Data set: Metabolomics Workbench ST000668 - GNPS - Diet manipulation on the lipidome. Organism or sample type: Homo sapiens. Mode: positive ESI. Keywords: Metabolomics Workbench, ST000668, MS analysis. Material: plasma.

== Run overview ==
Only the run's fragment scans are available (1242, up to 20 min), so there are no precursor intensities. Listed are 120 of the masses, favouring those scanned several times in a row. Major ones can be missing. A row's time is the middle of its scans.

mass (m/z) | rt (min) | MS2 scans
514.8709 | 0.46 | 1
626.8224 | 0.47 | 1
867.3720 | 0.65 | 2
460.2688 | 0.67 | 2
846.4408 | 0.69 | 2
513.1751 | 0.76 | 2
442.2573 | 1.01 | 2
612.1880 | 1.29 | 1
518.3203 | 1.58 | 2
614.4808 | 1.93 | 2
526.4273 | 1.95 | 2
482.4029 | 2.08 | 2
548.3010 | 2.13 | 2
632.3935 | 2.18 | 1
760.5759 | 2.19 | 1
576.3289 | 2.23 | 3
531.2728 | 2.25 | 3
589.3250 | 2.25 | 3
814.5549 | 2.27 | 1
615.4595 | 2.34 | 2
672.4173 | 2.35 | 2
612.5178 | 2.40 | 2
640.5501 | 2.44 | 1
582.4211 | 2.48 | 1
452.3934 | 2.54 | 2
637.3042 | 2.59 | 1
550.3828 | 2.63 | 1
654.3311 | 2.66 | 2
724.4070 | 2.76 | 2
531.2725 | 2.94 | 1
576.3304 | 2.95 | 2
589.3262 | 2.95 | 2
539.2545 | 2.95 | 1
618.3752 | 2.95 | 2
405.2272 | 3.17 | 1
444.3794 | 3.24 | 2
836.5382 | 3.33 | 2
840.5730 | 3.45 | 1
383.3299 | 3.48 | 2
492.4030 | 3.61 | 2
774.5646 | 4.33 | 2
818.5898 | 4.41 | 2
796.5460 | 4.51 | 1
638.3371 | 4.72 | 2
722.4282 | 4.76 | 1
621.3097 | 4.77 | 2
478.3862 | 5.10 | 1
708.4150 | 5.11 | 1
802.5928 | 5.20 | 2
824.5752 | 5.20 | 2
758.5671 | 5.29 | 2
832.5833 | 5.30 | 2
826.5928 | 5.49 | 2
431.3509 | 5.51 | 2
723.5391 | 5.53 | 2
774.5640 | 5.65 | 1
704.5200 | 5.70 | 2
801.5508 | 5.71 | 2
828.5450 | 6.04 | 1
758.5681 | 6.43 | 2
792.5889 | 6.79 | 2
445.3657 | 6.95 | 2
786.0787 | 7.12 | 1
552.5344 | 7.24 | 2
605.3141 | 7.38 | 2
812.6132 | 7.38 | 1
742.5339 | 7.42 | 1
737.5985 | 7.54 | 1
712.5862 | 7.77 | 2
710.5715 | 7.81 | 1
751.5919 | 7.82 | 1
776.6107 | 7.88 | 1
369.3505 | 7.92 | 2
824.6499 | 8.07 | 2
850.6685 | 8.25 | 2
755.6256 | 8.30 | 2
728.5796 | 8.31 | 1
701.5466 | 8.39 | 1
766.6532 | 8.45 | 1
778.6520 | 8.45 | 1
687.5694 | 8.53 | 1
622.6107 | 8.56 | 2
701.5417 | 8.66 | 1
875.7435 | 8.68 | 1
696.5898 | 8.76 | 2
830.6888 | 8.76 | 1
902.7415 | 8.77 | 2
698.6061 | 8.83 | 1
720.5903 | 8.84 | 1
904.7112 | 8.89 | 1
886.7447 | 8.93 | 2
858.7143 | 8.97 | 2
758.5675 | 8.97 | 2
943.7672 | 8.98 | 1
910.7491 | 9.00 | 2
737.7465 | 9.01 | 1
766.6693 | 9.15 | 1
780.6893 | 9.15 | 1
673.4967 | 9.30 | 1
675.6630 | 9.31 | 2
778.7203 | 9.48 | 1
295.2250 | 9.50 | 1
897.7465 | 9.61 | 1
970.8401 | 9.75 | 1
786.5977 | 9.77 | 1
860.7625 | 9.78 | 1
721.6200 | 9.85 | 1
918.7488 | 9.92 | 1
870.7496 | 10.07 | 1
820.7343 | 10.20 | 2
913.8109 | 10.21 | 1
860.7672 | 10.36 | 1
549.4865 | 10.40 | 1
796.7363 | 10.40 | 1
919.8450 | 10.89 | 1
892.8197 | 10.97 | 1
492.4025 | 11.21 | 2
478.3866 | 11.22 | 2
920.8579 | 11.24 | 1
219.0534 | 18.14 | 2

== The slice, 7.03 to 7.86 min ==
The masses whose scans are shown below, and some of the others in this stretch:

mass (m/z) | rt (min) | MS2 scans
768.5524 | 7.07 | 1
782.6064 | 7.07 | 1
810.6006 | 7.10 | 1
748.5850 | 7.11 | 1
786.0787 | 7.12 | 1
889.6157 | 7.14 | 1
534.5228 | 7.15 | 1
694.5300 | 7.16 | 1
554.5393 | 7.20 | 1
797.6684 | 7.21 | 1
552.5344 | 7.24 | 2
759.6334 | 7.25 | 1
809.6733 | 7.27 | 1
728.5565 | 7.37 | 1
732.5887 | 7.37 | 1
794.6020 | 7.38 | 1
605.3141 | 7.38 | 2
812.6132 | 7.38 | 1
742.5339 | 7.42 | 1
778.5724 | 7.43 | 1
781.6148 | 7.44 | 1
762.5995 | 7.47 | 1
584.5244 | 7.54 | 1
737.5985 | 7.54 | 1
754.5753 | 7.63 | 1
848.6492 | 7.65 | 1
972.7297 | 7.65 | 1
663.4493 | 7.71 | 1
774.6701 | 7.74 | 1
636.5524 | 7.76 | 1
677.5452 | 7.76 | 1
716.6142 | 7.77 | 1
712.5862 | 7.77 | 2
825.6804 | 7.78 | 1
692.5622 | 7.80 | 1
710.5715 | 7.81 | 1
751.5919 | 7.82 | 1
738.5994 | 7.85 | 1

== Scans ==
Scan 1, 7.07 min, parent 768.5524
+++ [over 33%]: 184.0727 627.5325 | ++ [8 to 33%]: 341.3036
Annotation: Ion formula C43H79NO8P+; adduct and structure open. Confidence 0.99.

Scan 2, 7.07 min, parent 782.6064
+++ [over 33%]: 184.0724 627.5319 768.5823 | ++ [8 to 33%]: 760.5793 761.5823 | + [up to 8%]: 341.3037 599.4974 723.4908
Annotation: The ion is best explained as C45H85NO7P+.

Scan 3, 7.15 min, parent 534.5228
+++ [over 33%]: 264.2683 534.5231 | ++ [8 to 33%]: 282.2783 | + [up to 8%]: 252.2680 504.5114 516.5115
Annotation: Ion formula C35H68NO2+; adduct and structure open. Confidence 1.00.

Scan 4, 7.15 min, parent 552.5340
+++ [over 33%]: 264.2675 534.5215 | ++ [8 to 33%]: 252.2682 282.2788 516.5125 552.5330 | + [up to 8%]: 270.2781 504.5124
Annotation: Cer 18:1;O2/17:0, C35H69NO3, [M+H]+; ceramide by its class-specific fragments.

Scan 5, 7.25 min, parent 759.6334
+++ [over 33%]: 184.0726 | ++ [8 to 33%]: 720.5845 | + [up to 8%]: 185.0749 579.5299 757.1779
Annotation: Lipid: SM 38:1;O2 (C43H87N2O6P, [M+H]+).

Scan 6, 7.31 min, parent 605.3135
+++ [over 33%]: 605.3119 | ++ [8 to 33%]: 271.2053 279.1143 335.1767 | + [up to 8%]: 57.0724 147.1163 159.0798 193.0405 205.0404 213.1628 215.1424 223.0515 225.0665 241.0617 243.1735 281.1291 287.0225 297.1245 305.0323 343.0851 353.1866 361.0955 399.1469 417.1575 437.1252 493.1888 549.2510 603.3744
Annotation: Formula C33H50O6P2, ion [M+H]+. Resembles Bis (2,4-di-tert-butylphenyl) pentaerythritol diphosphite (CC(C)(C)c1ccc(OP2OCC3(CO2)COP(Oc2ccc(C(C)(C)C)cc2C(C)(C)C)OC3)c(C(C)(C)C)c1) but not peak for peak; possibly an isomer.

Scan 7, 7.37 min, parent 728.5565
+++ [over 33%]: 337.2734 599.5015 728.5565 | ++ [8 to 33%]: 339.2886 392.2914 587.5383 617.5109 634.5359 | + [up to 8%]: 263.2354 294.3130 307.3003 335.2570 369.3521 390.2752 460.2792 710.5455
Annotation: Likely formula C41H78NO7P ([M+H]+, ion C41H79NO7P+). Confidence 0.99.

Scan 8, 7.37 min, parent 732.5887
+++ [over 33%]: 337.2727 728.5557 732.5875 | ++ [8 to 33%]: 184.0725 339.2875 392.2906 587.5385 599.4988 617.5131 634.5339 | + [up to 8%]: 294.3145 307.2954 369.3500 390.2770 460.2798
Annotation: Tentative composition C41H83NO7P+. Confidence 0.85.

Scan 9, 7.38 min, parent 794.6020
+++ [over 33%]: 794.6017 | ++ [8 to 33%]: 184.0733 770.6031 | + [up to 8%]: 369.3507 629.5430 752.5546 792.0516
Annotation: [M+H]+ of PC O-38:5, C46H84NO7P (rule-based lipid annotation).

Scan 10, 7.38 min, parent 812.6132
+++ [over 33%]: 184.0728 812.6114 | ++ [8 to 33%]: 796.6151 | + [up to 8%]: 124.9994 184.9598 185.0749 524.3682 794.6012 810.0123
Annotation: Lipid: PC 38:3 (C46H86NO8P, [M+H]+).

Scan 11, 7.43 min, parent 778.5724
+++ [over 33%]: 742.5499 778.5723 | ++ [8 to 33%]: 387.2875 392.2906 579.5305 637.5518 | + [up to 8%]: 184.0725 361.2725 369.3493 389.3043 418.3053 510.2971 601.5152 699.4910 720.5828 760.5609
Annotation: Ion formula C45H81NO7P+; adduct and structure open. Confidence 1.00.

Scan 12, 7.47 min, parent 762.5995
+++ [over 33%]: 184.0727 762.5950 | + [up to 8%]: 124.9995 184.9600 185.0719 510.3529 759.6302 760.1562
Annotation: phosphatidylcholine; PC 34:0; C42H84NO8P; [M+H]+. Only the total of carbons and double bonds is known.

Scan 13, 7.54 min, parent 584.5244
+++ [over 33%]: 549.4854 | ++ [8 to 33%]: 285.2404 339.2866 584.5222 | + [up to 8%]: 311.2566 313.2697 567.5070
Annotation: Level 3: DG 14:0_18:1 | C35H66O5 | [M+NH4]+. Double-bond positions are not determined.

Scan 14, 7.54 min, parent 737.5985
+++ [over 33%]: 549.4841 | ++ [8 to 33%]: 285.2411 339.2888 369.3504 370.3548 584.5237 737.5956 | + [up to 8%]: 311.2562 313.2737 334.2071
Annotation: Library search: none. Candidate ion formulas, none certain: C43H81N2O7+ 0.14.

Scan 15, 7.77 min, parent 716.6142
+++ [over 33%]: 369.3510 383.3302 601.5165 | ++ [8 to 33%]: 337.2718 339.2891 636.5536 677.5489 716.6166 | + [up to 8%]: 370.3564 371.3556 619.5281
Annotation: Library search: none. Candidate ion formulas, none certain: C45H82NO5+ 0.68. If right, neutral C45H78O5, [M+NH4]+.

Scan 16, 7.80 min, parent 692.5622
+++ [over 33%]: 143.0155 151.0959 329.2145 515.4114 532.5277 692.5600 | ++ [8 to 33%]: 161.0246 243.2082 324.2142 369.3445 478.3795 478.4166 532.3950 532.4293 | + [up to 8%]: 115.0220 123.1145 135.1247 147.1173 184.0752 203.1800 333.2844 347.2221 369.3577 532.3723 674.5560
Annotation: Tentative composition C45H74NO4+. This ion alone may not settle the call. Confidence 0.58.

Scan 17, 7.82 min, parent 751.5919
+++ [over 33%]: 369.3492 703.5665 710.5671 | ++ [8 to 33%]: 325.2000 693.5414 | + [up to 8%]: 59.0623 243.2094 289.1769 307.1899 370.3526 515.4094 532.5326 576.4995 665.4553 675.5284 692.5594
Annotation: Tentative composition C47H79N2O5+. This ion alone may not settle the call. Confidence 0.58.

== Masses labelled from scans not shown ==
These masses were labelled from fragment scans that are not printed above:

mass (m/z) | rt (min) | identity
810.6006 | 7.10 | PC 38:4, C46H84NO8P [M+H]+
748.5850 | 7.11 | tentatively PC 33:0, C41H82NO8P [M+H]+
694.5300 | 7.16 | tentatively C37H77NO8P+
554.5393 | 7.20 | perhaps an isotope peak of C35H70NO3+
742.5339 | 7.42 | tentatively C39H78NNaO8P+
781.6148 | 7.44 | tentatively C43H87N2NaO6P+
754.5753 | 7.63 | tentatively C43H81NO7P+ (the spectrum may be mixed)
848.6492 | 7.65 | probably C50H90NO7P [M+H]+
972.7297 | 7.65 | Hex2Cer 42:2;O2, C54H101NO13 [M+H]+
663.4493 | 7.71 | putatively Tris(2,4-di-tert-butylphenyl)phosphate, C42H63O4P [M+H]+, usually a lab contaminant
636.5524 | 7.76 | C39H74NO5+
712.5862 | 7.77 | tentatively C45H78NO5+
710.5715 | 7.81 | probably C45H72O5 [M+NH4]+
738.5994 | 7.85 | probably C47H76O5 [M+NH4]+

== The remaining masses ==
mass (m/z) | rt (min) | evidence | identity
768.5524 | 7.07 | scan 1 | C43H79NO8P+
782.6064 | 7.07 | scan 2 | C45H85NO7P+
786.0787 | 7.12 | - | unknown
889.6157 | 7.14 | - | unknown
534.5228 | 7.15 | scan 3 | C35H68NO2+
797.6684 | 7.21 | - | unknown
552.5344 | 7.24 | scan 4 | Cer 18:1;O2/17:0, C35H69NO3 [M+H]+
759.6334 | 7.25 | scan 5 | SM 38:1;O2, C43H87N2O6P [M+H]+
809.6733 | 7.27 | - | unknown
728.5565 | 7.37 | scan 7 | probably C41H78NO7P [M+H]+
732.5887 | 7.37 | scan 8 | tentatively C41H83NO7P+
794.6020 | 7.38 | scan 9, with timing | PC O-38:5, C46H84NO7P [M+H]+, though it may just be [M+H-H2O]+ of the molecule that gives 812.6132 (PC 38:3)
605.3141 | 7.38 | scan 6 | tentatively Bis (2,4-di-tert-butylphenyl) pentaerythritol diphosphite or an isomer, C33H50O6P2 [M+H]+, usually a lab contaminant
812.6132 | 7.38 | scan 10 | PC 38:3, C46H86NO8P [M+H]+
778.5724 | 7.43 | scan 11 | C45H81NO7P+
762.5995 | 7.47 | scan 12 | PC 34:0, C42H84NO8P [M+H]+
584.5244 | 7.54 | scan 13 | DG 14:0_18:1, C35H66O5 [M+NH4]+
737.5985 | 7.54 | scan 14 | unknown
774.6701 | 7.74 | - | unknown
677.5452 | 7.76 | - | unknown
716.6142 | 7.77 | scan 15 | unknown
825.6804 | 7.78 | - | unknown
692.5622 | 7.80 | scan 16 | tentatively C45H74NO4+
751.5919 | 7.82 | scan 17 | tentatively C47H79N2O5+